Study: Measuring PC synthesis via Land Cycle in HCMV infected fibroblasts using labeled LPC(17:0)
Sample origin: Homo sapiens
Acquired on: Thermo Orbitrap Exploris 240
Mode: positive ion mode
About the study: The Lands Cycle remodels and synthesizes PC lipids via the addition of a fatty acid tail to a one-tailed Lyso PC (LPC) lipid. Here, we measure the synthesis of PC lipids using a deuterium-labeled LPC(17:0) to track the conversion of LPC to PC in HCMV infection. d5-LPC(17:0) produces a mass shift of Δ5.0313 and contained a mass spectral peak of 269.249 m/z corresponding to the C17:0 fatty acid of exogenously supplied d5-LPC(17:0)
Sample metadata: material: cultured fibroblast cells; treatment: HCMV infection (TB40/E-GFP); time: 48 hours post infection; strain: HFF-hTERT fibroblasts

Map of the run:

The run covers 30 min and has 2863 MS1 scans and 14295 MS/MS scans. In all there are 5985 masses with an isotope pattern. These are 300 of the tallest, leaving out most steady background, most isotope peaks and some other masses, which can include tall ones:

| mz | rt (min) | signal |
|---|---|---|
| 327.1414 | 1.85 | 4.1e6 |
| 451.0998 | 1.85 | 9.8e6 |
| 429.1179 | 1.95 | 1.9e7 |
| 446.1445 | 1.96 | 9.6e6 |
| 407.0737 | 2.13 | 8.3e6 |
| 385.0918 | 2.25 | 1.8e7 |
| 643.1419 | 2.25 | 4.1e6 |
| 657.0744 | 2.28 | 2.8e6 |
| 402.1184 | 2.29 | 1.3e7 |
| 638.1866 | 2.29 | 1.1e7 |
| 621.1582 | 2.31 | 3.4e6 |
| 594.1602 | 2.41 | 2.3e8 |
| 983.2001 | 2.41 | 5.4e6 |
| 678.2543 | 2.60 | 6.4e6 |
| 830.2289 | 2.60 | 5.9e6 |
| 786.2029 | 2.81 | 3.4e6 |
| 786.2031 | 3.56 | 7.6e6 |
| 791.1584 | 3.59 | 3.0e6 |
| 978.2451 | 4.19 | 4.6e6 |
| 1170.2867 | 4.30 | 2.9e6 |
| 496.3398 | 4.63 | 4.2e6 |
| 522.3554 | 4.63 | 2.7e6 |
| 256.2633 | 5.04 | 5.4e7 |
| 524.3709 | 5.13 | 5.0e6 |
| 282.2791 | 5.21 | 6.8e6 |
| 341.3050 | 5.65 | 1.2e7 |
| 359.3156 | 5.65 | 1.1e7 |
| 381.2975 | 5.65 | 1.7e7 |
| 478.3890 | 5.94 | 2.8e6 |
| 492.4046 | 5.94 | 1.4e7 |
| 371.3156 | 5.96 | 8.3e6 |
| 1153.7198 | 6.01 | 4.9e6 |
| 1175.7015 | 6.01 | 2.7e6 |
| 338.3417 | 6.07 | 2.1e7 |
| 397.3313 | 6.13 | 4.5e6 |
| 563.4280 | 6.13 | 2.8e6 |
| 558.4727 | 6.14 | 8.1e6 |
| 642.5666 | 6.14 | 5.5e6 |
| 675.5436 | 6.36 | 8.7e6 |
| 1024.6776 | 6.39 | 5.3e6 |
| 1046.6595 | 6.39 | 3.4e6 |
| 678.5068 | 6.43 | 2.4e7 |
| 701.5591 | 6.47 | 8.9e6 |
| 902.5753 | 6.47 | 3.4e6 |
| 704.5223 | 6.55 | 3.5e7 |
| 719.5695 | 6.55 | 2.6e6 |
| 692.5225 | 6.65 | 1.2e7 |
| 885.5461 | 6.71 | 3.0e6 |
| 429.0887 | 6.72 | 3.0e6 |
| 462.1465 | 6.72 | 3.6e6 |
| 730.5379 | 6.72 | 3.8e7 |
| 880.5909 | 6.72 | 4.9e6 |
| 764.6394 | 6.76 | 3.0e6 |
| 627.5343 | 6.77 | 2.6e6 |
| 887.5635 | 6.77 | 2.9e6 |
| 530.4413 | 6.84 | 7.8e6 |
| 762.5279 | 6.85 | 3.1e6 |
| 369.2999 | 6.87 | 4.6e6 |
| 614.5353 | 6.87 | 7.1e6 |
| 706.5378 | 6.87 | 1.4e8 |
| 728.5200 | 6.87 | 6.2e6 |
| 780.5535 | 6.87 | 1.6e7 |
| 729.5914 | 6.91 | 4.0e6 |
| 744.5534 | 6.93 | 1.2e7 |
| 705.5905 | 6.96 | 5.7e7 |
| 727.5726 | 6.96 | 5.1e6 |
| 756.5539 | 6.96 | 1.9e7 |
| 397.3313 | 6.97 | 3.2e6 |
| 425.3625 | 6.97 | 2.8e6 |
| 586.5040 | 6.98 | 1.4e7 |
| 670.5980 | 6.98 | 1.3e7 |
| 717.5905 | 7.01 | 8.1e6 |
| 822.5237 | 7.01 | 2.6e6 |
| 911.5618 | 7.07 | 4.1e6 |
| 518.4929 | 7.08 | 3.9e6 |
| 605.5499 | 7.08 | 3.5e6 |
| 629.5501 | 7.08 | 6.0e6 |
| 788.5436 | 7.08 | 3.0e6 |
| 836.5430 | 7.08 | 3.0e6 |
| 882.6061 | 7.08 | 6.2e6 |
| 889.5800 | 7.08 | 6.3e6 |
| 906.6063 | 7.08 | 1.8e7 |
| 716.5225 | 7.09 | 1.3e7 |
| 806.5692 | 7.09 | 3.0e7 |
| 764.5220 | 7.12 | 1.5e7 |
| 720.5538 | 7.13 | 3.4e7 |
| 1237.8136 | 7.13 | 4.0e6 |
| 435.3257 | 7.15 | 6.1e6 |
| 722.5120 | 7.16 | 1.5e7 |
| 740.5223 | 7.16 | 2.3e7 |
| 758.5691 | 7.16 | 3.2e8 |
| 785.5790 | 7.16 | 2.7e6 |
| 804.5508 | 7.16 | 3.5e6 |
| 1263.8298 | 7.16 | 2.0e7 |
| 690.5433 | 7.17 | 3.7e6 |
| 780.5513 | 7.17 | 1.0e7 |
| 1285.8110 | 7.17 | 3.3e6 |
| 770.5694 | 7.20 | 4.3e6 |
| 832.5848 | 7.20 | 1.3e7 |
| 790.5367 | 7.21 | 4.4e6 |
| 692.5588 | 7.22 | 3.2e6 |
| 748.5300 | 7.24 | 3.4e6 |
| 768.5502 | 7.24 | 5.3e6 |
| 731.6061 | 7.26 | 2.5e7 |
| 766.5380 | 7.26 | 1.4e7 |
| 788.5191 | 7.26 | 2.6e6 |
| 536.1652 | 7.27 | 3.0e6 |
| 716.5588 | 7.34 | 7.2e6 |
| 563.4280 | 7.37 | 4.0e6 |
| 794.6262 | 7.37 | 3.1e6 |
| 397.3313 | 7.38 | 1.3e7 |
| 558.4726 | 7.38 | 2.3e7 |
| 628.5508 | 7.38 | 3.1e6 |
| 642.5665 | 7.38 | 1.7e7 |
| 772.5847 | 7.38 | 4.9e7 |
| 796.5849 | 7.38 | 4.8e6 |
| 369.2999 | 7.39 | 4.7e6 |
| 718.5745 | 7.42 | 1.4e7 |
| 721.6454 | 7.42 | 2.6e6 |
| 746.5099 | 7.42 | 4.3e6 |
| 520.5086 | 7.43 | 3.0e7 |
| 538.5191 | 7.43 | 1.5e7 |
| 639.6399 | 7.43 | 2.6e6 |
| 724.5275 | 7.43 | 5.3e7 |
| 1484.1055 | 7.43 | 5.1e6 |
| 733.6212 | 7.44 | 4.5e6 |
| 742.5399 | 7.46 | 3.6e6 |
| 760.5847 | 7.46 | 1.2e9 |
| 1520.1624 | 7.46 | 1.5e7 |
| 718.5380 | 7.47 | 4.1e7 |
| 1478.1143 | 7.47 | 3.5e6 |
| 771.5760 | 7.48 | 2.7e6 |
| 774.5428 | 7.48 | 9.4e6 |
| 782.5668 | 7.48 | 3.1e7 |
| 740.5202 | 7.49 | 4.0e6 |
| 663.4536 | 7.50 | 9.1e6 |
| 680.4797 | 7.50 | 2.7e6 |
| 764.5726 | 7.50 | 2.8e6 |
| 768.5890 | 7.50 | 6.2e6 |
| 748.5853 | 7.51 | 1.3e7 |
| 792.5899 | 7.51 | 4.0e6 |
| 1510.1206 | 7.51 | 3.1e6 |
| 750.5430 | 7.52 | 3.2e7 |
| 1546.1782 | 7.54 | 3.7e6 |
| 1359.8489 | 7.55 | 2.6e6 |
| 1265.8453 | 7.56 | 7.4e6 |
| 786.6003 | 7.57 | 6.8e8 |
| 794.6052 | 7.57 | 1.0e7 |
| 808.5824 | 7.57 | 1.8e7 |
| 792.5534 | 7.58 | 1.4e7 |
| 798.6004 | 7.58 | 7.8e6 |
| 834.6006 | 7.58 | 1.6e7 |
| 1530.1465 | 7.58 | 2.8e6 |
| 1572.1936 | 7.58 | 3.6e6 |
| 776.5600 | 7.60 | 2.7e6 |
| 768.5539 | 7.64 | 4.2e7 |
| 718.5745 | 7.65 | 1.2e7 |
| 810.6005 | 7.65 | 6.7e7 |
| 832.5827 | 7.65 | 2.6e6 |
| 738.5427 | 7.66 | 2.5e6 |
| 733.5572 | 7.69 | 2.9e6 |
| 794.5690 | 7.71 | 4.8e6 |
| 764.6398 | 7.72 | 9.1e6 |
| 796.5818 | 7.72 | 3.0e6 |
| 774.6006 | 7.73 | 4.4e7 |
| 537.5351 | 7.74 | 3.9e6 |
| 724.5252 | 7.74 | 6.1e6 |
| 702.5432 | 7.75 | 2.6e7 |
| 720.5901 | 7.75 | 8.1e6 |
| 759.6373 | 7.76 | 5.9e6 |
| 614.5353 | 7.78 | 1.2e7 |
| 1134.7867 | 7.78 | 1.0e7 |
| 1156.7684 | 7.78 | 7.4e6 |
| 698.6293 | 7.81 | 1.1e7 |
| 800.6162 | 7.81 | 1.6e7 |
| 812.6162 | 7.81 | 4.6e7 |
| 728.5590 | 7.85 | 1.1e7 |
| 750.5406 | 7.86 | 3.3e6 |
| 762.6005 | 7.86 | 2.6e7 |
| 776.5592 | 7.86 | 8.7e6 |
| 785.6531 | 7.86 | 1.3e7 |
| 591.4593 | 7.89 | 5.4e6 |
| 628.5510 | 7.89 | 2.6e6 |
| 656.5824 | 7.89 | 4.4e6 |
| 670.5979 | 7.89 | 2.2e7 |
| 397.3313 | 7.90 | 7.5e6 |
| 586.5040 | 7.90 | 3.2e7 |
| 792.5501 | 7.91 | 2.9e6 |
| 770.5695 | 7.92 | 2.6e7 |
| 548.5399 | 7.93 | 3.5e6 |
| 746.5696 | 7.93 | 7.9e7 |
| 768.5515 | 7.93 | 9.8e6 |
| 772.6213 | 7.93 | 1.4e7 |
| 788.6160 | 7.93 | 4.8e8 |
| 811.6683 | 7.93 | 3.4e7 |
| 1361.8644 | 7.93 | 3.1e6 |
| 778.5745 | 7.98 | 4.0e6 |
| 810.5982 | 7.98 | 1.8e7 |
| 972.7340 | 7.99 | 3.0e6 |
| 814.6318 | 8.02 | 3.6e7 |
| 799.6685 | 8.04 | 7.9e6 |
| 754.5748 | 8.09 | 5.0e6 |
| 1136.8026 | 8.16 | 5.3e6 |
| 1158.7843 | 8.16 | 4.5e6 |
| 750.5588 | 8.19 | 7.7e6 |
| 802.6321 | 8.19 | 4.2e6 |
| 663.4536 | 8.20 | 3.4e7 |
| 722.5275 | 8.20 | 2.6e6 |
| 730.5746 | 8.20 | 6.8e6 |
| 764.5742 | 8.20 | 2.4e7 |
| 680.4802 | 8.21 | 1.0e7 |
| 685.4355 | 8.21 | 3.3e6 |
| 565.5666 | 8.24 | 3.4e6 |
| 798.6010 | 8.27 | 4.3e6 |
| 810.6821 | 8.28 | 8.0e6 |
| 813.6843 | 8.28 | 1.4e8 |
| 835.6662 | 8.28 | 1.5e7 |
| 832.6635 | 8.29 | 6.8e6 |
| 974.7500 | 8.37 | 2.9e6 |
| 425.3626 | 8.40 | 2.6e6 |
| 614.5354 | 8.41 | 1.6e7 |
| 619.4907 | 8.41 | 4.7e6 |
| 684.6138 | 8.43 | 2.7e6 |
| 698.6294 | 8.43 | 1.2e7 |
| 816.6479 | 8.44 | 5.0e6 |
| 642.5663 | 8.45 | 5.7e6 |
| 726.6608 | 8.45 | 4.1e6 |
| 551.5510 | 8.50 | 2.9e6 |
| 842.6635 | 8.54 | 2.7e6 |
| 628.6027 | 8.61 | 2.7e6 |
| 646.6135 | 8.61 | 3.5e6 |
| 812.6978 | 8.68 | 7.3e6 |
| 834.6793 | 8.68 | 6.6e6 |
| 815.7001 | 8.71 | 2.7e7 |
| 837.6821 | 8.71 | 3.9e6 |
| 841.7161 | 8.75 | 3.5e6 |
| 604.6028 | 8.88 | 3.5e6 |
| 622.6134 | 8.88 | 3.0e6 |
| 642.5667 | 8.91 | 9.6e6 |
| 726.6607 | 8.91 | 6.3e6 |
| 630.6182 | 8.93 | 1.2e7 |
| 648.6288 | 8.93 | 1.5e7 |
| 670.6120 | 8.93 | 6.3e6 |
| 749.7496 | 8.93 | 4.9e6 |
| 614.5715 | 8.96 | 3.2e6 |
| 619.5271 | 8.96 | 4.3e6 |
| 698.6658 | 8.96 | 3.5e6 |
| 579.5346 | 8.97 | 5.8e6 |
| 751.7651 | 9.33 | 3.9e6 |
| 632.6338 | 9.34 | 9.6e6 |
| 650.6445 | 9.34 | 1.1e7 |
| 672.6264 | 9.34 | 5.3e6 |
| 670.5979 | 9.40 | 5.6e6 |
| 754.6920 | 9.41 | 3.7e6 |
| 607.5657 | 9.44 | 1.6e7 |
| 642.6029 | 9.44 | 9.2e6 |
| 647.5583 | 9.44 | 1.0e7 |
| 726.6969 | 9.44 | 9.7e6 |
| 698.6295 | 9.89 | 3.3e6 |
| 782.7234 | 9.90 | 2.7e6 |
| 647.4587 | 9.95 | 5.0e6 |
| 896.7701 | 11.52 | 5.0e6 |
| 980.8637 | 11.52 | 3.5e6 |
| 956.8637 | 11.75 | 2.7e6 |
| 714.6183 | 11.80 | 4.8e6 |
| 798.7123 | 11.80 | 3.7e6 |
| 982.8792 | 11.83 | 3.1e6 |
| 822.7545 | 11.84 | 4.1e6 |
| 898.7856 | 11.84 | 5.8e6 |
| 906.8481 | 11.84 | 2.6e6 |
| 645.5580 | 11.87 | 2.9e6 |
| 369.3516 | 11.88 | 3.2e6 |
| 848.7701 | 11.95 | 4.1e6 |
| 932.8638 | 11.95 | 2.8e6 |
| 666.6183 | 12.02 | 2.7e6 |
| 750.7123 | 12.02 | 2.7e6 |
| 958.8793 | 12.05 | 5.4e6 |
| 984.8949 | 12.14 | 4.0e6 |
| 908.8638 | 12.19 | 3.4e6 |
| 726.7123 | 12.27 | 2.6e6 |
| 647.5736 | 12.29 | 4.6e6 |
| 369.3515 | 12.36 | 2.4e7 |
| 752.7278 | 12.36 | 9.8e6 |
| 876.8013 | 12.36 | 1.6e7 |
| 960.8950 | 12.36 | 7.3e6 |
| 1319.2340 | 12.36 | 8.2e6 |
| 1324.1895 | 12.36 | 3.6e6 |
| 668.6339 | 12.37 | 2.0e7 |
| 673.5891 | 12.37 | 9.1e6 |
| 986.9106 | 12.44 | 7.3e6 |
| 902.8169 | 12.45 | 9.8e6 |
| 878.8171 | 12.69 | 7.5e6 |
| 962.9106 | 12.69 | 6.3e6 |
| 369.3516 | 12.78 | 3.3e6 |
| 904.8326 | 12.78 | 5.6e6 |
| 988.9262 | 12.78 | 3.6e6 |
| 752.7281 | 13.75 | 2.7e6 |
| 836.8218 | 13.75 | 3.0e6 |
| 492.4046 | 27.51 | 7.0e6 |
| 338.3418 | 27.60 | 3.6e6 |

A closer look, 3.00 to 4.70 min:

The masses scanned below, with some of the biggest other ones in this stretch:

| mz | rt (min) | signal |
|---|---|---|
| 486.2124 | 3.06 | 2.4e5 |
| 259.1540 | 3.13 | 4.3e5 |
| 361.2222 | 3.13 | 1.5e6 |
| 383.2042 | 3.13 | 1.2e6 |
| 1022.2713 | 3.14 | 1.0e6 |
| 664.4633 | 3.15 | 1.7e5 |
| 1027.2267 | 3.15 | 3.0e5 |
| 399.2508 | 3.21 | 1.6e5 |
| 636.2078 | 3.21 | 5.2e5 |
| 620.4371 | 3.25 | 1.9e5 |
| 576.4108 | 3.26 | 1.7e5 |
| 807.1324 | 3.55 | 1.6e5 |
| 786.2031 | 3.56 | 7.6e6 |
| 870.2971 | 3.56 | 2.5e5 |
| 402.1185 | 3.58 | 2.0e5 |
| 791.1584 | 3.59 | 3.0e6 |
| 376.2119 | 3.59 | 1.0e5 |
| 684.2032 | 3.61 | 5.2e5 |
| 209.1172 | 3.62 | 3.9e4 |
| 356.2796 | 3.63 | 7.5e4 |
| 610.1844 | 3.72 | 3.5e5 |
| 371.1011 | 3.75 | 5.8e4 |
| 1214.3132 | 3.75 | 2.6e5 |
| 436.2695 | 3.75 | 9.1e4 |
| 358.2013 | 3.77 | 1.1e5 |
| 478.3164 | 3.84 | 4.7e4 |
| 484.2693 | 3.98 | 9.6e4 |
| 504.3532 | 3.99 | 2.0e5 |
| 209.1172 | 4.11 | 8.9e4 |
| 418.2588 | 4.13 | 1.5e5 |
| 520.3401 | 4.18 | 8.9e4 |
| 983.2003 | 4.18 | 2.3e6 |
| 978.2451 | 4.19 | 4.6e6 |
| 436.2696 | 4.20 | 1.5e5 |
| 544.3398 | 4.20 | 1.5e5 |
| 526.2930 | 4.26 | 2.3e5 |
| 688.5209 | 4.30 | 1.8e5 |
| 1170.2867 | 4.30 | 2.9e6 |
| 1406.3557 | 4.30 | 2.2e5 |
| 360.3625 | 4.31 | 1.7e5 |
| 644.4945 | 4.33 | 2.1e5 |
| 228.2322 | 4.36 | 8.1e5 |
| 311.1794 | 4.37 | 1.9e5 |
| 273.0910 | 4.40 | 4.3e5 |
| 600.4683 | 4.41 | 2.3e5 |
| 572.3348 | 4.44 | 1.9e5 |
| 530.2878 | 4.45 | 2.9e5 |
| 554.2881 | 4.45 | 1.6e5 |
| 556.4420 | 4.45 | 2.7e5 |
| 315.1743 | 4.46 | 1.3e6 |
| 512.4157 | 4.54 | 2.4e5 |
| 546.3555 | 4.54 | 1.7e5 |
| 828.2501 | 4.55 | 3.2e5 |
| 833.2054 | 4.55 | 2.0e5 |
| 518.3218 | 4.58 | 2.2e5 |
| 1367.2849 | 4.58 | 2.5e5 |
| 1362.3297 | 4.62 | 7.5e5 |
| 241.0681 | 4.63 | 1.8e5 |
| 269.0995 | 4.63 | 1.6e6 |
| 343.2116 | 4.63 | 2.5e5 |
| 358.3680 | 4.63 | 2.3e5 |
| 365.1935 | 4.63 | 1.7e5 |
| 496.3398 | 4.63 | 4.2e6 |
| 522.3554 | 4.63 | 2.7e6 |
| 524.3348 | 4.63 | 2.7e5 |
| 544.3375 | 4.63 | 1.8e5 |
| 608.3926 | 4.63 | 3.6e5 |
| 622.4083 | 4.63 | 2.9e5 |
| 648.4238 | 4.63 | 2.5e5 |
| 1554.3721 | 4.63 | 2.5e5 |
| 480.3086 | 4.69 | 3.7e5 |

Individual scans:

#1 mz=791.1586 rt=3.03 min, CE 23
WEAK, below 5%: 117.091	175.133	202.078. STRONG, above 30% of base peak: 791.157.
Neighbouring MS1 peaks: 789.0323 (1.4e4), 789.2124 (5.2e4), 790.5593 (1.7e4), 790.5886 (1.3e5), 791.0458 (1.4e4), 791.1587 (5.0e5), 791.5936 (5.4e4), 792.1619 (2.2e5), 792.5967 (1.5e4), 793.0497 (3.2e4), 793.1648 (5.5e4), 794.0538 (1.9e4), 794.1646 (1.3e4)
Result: Tentatively O=C1OCCOC(=O)c2ccc(cc2)C(=O)OCCOC(=O)c2ccc(cc2)C(=O)OCCOC(=O)c2ccc(cc2)C(=O)OCCOC(=O)c2ccc1cc2 (C40H32O16, [M+Na]+). This ion alone may not settle the call. Estimated probability 0.67.
Annotated peaks: 117.091 C6H13O2+ | 202.078 C16H10+• | 791.157 precursor

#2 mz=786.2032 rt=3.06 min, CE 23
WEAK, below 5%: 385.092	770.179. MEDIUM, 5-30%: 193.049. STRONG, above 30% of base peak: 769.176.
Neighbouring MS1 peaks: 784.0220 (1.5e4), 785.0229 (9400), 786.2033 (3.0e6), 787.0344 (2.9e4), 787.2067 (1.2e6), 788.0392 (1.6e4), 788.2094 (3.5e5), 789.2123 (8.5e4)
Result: Elutes with scan 1, and together they fit one molecule, C40H32O16, as [M+Na]+ there and [M+NH4]+ here. Likely O=C1OCCOC(=O)c2ccc(cc2)C(=O)OCCOC(=O)c2ccc(cc2)C(=O)OCCOC(=O)c2ccc(cc2)C(=O)OCCOC(=O)c2ccc1cc2 (C40H32O16, [M+NH4]+). Estimated probability 0.72.
Annotated peaks: 193.049 C10H9O4+ | 769.176 C40H33O16+ (loss of NH3)
Structure candidates for C40H32O16 [M+NH4]+, most likely first: O=C1OCCOC(=O)c2ccc(cc2)C(=O)OCCOC(=O)c2ccc(cc2)C(=O)OCCOC(=O)c2ccc(cc2)C(=O)OCCOC(=O)c2ccc1cc2, p=0.72 | something else, p=0.28

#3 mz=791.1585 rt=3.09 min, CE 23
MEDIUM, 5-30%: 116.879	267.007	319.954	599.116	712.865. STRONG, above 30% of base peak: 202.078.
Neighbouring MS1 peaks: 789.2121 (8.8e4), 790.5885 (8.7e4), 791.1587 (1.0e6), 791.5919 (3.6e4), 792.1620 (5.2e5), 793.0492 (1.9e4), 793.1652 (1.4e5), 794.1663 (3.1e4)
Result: Elutes with scan 2, and together they fit one molecule, C40H32O16, as [M+NH4]+ there and [M+Na]+ here. Tentatively O=C1OCCOC(=O)c2ccc(cc2)C(=O)OCCOC(=O)c2ccc(cc2)C(=O)OCCOC(=O)c2ccc(cc2)C(=O)OCCOC(=O)c2ccc1cc2 (C40H32O16, [M+Na]+). This ion alone may not settle the call. Estimated probability 0.66.
Annotated peaks: 202.078 C16H10+• | 599.116 C30H24NaO12+

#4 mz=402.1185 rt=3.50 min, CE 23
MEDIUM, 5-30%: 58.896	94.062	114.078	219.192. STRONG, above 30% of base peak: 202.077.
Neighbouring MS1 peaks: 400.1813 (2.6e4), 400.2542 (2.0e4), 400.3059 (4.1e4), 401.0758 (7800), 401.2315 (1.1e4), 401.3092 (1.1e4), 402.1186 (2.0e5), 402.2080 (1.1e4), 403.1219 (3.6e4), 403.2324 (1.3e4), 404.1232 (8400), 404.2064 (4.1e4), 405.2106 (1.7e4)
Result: Ion formula probably C20H20NO8+. This ion alone may not settle the call. Estimated probability 0.84.
Annotated peaks: 202.077 C16H10+•

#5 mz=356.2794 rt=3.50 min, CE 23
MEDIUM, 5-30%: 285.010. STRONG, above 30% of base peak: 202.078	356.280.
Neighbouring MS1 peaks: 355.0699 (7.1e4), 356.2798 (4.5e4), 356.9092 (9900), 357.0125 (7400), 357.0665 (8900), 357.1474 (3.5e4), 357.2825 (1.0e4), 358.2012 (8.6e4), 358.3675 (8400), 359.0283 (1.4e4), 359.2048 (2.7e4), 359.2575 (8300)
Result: Ion formula probably C20H38NO4+. A better scan would help confirm this.

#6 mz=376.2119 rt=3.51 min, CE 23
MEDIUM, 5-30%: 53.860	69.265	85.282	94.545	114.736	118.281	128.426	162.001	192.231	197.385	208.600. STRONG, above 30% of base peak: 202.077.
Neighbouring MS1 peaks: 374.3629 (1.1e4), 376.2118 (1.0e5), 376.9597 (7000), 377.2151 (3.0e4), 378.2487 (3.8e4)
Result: Ion formula probably C21H30NO5+. Much of the strong signal is not assigned to this ion.

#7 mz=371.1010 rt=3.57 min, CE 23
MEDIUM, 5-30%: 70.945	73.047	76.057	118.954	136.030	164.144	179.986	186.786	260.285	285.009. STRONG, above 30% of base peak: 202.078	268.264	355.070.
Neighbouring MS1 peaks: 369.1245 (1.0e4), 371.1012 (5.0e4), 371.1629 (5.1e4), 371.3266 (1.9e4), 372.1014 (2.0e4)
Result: Likely siloxane background ion. A better scan would help confirm this. Estimated probability 0.93. The spectrum may be mixed.

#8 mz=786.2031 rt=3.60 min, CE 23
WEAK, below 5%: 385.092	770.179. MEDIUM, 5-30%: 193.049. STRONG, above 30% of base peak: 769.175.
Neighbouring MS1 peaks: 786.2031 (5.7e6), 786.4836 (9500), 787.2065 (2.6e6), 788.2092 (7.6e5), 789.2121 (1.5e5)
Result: This mass peaks at the same time as that of scan 1, and together they fit one molecule, C40H32O16, as [M+Na]+ there and [M+NH4]+ here. Likely O=C1OCCOC(=O)c2ccc(cc2)C(=O)OCCOC(=O)c2ccc(cc2)C(=O)OCCOC(=O)c2ccc(cc2)C(=O)OCCOC(=O)c2ccc1cc2 (C40H32O16, [M+NH4]+). Estimated probability 0.72.
Annotated peaks: 193.049 C10H9O4+ | 769.175 C40H33O16+ (loss of NH3)
Structure candidates for C40H32O16 [M+NH4]+, most likely first: O=C1OCCOC(=O)c2ccc(cc2)C(=O)OCCOC(=O)c2ccc(cc2)C(=O)OCCOC(=O)c2ccc(cc2)C(=O)OCCOC(=O)c2ccc1cc2, p=0.72 | something else, p=0.28

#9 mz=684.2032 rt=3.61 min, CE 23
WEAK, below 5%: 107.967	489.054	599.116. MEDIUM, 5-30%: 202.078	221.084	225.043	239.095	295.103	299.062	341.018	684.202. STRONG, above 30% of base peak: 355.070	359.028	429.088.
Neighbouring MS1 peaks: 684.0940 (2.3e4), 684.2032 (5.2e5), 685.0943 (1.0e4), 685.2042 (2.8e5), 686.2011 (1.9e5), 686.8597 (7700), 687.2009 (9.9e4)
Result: Likely siloxane background ion. Estimated probability 0.95.

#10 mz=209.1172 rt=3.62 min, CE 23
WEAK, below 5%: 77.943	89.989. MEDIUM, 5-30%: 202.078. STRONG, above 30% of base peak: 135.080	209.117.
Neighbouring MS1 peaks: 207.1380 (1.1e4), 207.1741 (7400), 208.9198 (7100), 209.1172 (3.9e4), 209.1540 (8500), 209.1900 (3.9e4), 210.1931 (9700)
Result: Likely formula C12H16O3 ([M+H]+, ion C12H17O3+). Estimated probability 0.73. The spectrum may be mixed.
Annotated peaks: 135.080 C9H11O+ (loss of C3H6O2) | 209.117 precursor

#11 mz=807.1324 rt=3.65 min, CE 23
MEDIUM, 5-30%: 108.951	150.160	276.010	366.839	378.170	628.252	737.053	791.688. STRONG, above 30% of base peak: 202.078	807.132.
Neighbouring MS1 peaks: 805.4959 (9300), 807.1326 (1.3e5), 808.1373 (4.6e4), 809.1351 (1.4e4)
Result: This mass peaks at the same time as that of scan 2, and the two masses fit one molecule, C40H32O16, as [M+NH4]+ there and [M+K]+ here. That would make the ion C40H32KO16+.

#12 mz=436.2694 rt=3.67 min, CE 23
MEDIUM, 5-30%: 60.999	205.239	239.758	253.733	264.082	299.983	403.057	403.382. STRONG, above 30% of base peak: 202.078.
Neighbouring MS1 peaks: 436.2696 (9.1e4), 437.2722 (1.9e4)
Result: Ion formula probably C24H38NO6+. Much of the strong signal is not assigned to this ion.

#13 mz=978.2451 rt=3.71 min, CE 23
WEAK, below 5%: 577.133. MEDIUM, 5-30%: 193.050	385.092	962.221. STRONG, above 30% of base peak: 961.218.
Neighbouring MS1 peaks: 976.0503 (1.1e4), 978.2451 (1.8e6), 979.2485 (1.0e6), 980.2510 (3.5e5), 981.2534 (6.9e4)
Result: Likely O=C1OCCOC(=O)c2ccc(cc2)C(=O)OCCOC(=O)c2ccc(cc2)C(=O)OCCOC(=O)c2ccc(cc2)C(=O)OCCOC(=O)c2ccc(cc2)C(=O)OCCOC(=O)c2ccc1cc2 (C50H40O20, [M+NH4]+). Estimated probability 0.80.
Annotated peaks: 193.050 C10H9O4+ | 385.092 C20H17O8+ | 961.218 C50H41O20+ (loss of NH3)
Structure candidates for C50H40O20 [M+NH4]+, most likely first: O=C1OCCOC(=O)c2ccc(cc2)C(=O)OCCOC(=O)c2ccc(cc2)C(=O)OCCOC(=O)c2ccc(cc2)C(=O)OCCOC(=O)c2ccc(cc2)C(=O)OCCOC(=O)c2ccc1cc2, p=0.80 | something else, p=0.20

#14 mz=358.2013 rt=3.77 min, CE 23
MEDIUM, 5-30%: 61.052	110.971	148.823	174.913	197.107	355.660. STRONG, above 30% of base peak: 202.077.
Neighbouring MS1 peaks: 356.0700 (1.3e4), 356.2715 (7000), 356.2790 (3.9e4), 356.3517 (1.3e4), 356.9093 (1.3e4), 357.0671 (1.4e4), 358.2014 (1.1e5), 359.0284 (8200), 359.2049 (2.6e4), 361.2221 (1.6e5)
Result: Ion formula probably C21H28NO4+. A better scan would help confirm this. Much of the strong signal is not assigned to this ion.

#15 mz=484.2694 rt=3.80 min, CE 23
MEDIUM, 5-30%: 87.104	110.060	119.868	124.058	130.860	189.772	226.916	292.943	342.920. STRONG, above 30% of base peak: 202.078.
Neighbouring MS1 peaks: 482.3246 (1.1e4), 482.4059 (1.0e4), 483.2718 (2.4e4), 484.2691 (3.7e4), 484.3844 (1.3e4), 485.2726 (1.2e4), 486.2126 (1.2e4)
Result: Ranked ion formulas (unconfirmed): C28H38NO6+, score 0.17. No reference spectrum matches.

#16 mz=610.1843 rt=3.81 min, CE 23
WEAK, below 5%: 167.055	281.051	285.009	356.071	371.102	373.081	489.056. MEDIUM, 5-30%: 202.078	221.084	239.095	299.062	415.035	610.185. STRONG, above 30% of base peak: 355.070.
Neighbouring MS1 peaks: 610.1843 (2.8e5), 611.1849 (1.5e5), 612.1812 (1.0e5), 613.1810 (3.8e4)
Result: Likely siloxane background ion. Estimated probability 0.95.

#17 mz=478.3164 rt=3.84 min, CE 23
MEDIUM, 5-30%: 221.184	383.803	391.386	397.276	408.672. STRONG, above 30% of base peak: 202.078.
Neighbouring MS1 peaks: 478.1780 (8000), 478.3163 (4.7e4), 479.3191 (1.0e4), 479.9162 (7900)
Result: Ion formula probably C27H44NO6+. A better scan would help confirm this.

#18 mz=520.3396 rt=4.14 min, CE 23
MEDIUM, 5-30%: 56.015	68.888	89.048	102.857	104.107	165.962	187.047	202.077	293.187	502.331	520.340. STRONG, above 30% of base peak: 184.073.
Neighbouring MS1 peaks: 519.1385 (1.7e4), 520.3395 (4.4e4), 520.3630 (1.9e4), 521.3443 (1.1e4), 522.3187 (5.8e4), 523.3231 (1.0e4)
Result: LPC 18:2, C26H50NO7P, [M+H]+; lysophosphatidylcholine by its class-specific fragments.
Annotated peaks: 104.107 C5H14NO+ | 184.073 C5H15NO4P+ | 293.187 C14H30O4P+ | 520.340 precursor

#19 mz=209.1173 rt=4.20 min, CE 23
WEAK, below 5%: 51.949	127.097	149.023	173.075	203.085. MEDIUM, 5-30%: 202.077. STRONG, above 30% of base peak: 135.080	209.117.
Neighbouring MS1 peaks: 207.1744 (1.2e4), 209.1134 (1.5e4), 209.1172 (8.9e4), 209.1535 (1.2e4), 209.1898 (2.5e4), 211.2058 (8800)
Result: The ion is C12H17O3+. A better scan would help confirm this. Estimated probability 0.90.
Annotated peaks: 135.080 C9H11O+ (loss of C3H6O2) | 209.117 precursor

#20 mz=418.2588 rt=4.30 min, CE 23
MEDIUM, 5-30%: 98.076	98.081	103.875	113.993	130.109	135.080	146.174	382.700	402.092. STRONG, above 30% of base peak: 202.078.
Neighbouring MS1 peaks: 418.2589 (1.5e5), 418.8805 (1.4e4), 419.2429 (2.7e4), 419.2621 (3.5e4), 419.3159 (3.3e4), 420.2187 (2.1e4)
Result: Ion formula probably C24H36NO5+. A better scan would help confirm this.

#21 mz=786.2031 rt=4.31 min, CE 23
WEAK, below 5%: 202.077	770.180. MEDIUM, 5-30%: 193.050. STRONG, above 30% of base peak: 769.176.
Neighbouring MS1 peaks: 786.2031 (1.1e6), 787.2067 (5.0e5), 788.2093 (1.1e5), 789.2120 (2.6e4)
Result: This mass peaks at the same time as that of scan 1, and the two masses fit one molecule, C40H32O16, as [M+Na]+ there and [M+NH4]+ here. Likely O=C1OCCOC(=O)c2ccc(cc2)C(=O)OCCOC(=O)c2ccc(cc2)C(=O)OCCOC(=O)c2ccc(cc2)C(=O)OCCOC(=O)c2ccc1cc2 (C40H32O16, [M+NH4]+). Estimated probability 0.72.
Annotated peaks: 193.050 C10H9O4+ | 769.176 C40H33O16+ (loss of NH3)
Structure candidates for C40H32O16 [M+NH4]+, most likely first: O=C1OCCOC(=O)c2ccc(cc2)C(=O)OCCOC(=O)c2ccc(cc2)C(=O)OCCOC(=O)c2ccc(cc2)C(=O)OCCOC(=O)c2ccc1cc2, p=0.72 | something else, p=0.28

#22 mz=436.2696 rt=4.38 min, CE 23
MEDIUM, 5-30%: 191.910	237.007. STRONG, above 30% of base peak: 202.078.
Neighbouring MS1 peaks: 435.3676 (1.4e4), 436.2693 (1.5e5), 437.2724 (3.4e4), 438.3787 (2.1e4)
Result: Ion formula probably C24H38NO6+. A better scan would help confirm this. Estimated probability 0.72.
Annotated peaks: 202.078 C16H10+•

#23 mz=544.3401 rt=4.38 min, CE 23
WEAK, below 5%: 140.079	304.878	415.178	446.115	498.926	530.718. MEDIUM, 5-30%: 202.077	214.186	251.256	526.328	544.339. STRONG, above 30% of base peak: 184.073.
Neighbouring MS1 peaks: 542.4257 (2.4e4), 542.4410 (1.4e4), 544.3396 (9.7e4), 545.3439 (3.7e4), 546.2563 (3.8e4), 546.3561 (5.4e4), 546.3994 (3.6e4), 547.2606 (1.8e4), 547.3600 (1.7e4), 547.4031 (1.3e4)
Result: Ion formula probably C28H51NO7P+. Estimated probability 0.89.
Annotated peaks: 184.073 C5H15NO4P+ | 526.328 C28H49NO6P+ (loss of H2O) | 544.339 precursor

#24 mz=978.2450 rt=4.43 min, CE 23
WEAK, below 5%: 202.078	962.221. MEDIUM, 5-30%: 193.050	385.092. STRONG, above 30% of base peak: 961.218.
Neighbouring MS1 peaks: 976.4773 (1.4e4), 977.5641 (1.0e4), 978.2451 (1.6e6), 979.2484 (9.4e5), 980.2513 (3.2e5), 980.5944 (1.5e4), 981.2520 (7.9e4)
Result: Likely O=C1OCCOC(=O)c2ccc(cc2)C(=O)OCCOC(=O)c2ccc(cc2)C(=O)OCCOC(=O)c2ccc(cc2)C(=O)OCCOC(=O)c2ccc(cc2)C(=O)OCCOC(=O)c2ccc1cc2 (C50H40O20, [M+NH4]+). Estimated probability 0.80.
Annotated peaks: 193.050 C10H9O4+ | 385.092 C20H17O8+ | 961.218 C50H41O20+ (loss of NH3)
Structure candidates for C50H40O20 [M+NH4]+, most likely first: O=C1OCCOC(=O)c2ccc(cc2)C(=O)OCCOC(=O)c2ccc(cc2)C(=O)OCCOC(=O)c2ccc(cc2)C(=O)OCCOC(=O)c2ccc(cc2)C(=O)OCCOC(=O)c2ccc1cc2, p=0.80 | something else, p=0.20

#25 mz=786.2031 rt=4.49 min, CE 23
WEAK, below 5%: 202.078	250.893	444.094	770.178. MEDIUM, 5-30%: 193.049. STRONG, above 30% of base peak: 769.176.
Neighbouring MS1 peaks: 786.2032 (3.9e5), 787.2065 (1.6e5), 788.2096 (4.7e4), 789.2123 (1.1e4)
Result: This mass peaks at the same time as that of scan 1, and together they fit one molecule, C40H32O16, as [M+Na]+ there and [M+NH4]+ here. Likely O=C1OCCOC(=O)c2ccc(cc2)C(=O)OCCOC(=O)c2ccc(cc2)C(=O)OCCOC(=O)c2ccc(cc2)C(=O)OCCOC(=O)c2ccc1cc2 (C40H32O16, [M+NH4]+). Estimated probability 0.72.
Annotated peaks: 193.049 C10H9O4+ | 769.176 C40H33O16+ (loss of NH3)
Structure candidates for C40H32O16 [M+NH4]+, most likely first: O=C1OCCOC(=O)c2ccc(cc2)C(=O)OCCOC(=O)c2ccc(cc2)C(=O)OCCOC(=O)c2ccc(cc2)C(=O)OCCOC(=O)c2ccc1cc2, p=0.72 | something else, p=0.28

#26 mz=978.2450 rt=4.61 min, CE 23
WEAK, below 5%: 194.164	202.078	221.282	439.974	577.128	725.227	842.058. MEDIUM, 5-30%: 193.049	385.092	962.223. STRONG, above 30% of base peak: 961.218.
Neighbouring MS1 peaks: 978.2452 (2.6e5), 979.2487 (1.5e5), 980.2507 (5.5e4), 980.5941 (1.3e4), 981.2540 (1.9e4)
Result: Likely O=C1OCCOC(=O)c2ccc(cc2)C(=O)OCCOC(=O)c2ccc(cc2)C(=O)OCCOC(=O)c2ccc(cc2)C(=O)OCCOC(=O)c2ccc(cc2)C(=O)OCCOC(=O)c2ccc1cc2 (C50H40O20, [M+NH4]+). Estimated probability 0.80.
Annotated peaks: 193.049 C10H9O4+ | 385.092 C20H17O8+ | 961.218 C50H41O20+ (loss of NH3)
Structure candidates for C50H40O20 [M+NH4]+, most likely first: O=C1OCCOC(=O)c2ccc(cc2)C(=O)OCCOC(=O)c2ccc(cc2)C(=O)OCCOC(=O)c2ccc(cc2)C(=O)OCCOC(=O)c2ccc(cc2)C(=O)OCCOC(=O)c2ccc1cc2, p=0.80 | something else, p=0.20

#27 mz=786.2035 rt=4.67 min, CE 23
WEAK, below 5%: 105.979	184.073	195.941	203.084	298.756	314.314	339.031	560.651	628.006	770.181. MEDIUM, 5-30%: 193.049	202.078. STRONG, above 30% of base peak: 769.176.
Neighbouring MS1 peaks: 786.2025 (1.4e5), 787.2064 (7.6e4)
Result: This mass peaks at the same time as that of scan 1, and the two masses fit one molecule, C40H32O16, as [M+Na]+ there and [M+NH4]+ here. Tentatively O=C1OCCOC(=O)c2ccc(cc2)C(=O)OCCOC(=O)c2ccc(cc2)C(=O)OCCOC(=O)c2ccc(cc2)C(=O)OCCOC(=O)c2ccc1cc2 (C40H32O16, [M+NH4]+). A better scan would help confirm this. Estimated probability 0.67.
Annotated peaks: 193.049 C10H9O4+ | 769.176 C40H33O16+ (loss of NH3)
Structure candidates for C40H32O16 [M+NH4]+, most likely first: O=C1OCCOC(=O)c2ccc(cc2)C(=O)OCCOC(=O)c2ccc(cc2)C(=O)OCCOC(=O)c2ccc(cc2)C(=O)OCCOC(=O)c2ccc1cc2, p=0.67 | something else, p=0.33

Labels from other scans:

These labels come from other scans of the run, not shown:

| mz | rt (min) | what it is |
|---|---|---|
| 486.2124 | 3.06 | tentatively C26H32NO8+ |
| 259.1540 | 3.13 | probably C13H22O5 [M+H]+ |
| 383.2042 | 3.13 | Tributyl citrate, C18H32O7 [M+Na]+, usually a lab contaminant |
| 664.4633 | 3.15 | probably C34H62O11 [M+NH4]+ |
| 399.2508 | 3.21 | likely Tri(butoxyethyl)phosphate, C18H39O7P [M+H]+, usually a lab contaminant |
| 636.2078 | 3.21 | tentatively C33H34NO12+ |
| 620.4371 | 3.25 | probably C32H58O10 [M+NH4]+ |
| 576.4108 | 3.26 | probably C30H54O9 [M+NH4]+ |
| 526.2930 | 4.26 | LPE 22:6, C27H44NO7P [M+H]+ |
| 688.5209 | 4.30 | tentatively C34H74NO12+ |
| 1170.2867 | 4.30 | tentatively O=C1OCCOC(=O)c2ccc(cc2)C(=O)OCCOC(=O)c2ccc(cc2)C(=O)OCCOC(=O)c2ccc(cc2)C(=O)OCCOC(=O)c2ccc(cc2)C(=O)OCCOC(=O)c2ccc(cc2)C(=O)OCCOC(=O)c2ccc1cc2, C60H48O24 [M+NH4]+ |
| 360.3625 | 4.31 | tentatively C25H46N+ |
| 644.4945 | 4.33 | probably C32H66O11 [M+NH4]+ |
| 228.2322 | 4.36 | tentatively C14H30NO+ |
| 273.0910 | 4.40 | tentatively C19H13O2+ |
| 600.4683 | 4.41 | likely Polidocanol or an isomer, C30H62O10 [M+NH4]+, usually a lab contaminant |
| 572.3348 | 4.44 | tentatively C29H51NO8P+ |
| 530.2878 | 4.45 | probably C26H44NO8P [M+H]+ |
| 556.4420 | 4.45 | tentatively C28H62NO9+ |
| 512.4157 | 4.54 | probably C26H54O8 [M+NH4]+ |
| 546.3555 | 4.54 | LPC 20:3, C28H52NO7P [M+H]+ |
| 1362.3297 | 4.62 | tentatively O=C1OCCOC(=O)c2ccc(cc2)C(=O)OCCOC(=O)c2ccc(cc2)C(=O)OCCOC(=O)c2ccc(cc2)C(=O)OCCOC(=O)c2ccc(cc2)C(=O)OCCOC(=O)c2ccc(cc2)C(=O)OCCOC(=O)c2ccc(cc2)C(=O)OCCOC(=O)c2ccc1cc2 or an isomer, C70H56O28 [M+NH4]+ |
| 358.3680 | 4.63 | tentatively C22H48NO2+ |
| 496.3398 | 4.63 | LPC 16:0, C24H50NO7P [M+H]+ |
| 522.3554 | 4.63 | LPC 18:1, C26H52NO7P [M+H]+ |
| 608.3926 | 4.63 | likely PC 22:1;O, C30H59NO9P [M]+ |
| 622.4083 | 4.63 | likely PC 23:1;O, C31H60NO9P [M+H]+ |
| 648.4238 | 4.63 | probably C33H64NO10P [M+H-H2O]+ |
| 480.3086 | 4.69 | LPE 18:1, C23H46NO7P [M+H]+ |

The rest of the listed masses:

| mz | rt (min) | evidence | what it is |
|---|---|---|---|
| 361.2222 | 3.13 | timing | probably [M+H]+ of the molecule that gives 383.2042 (Tributyl citrate), usually a lab contaminant |
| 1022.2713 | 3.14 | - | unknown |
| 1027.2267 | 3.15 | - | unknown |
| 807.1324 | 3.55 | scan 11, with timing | probably [M+K]+ of the molecule that gives 786.2031 (C40H32O16), usually a lab contaminant |
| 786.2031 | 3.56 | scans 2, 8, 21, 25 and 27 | likely O=C1OCCOC(=O)c2ccc(cc2)C(=O)OCCOC(=O)c2ccc(cc2)C(=O)OCCOC(=O)c2ccc(cc2)C(=O)OCCOC(=O)c2ccc1cc2, C40H32O16 [M+NH4]+, usually a lab contaminant |
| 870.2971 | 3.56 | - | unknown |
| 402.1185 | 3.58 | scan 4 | tentatively C20H20NO8+ |
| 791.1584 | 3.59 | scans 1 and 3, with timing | probably [M+Na]+ of the molecule that gives 786.2031 (C40H32O16), usually a lab contaminant |
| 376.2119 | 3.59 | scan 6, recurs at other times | tentatively C21H30NO5+ (the spectrum may be mixed) (perhaps background, or a peak's tail) |
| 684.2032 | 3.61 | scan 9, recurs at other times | probably a siloxane background ion (perhaps background, or a peak's tail) |
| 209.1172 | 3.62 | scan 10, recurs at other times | probably C12H16O3 [M+H]+ (the spectrum may be mixed) (perhaps background, or a peak's tail) |
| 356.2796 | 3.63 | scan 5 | tentatively C20H38NO4+ |
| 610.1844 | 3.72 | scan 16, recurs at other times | probably a siloxane background ion (perhaps background, or a peak's tail) |
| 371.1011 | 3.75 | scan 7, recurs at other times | probably a siloxane background ion (perhaps background, or a peak's tail) |
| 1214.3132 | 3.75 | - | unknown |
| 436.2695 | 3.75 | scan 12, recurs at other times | tentatively C24H38NO6+ (the spectrum may be mixed) (perhaps background, or a peak's tail) |
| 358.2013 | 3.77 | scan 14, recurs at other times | tentatively C21H28NO4+ (the spectrum may be mixed) (perhaps background, or a peak's tail) |
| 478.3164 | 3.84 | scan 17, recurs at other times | tentatively C27H44NO6+ (perhaps background, or a peak's tail) |
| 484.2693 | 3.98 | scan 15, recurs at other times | unknown (perhaps background, or a peak's tail) |
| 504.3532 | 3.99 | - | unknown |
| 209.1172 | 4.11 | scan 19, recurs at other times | probably C12H17O3+ (perhaps background, or a peak's tail) |
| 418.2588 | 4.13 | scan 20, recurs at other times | tentatively C24H36NO5+ (perhaps background, or a peak's tail) |
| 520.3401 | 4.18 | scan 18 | LPC 18:2, C26H50NO7P [M+H]+ |
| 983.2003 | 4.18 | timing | probably [M+Na]+ of the molecule that gives 978.2451 (C50H40O20), usually a lab contaminant |
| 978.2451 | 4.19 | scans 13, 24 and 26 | likely O=C1OCCOC(=O)c2ccc(cc2)C(=O)OCCOC(=O)c2ccc(cc2)C(=O)OCCOC(=O)c2ccc(cc2)C(=O)OCCOC(=O)c2ccc(cc2)C(=O)OCCOC(=O)c2ccc1cc2, C50H40O20 [M+NH4]+, usually a lab contaminant |
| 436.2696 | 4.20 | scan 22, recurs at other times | tentatively C24H38NO6+ (perhaps background, or a peak's tail) |
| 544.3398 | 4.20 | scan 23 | tentatively C28H51NO7P+ |
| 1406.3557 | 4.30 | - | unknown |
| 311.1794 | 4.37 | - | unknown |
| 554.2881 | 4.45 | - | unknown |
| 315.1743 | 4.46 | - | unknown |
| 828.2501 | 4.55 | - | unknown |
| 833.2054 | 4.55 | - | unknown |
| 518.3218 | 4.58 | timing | probably [M+Na]+ of the molecule that gives 496.3398 (LPC 16:0) |
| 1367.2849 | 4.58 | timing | probably [M+Na]+ of the molecule that gives 1362.3297 (C70H56O28) |
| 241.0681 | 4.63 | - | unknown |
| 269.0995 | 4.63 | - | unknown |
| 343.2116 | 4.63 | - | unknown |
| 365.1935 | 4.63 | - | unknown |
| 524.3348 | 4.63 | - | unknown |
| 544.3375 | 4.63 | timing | probably [M+Na]+ of the molecule that gives 522.3554 (LPC 18:1) |
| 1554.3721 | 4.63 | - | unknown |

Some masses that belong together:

- At 3.13 min, 2 masses probably come from one molecule, Tributyl citrate (C18H32O7), usually a lab contaminant: 383.2042 [M+Na]+ and 361.2222 [M+H]+.
- At 3.56 min, 3 masses probably come from one molecule, likely O=C1OCCOC(=O)c2ccc(cc2)C(=O)OCCOC(=O)c2ccc(cc2)C(=O)OCCOC(=O)c2ccc(cc2)C(=O)OCCOC(=O)c2ccc1cc2 (C40H32O16), usually a lab contaminant: 786.2031 [M+NH4]+, 791.1584 [M+Na]+ and 807.1324 [M+K]+.
- At 4.19 min, 2 masses probably come from one molecule, likely O=C1OCCOC(=O)c2ccc(cc2)C(=O)OCCOC(=O)c2ccc(cc2)C(=O)OCCOC(=O)c2ccc(cc2)C(=O)OCCOC(=O)c2ccc(cc2)C(=O)OCCOC(=O)c2ccc1cc2 (C50H40O20), usually a lab contaminant: 978.2451 [M+NH4]+ and 983.2003 [M+Na]+.
- At 4.62 min, 2 masses probably come from one molecule, tentatively O=C1OCCOC(=O)c2ccc(cc2)C(=O)OCCOC(=O)c2ccc(cc2)C(=O)OCCOC(=O)c2ccc(cc2)C(=O)OCCOC(=O)c2ccc(cc2)C(=O)OCCOC(=O)c2ccc(cc2)C(=O)OCCOC(=O)c2ccc(cc2)C(=O)OCCOC(=O)c2ccc1cc2 or an isomer (C70H56O28): 1362.3297 [M+NH4]+ and 1367.2849 [M+Na]+.
- At 4.63 min, 2 masses probably come from one molecule, LPC 16:0 (C24H50NO7P): 496.3398 [M+H]+ and 518.3218 [M+Na]+.
- At 4.63 min, 2 masses probably come from one molecule, LPC 18:1 (C26H52NO7P): 522.3554 [M+H]+ and 544.3375 [M+Na]+.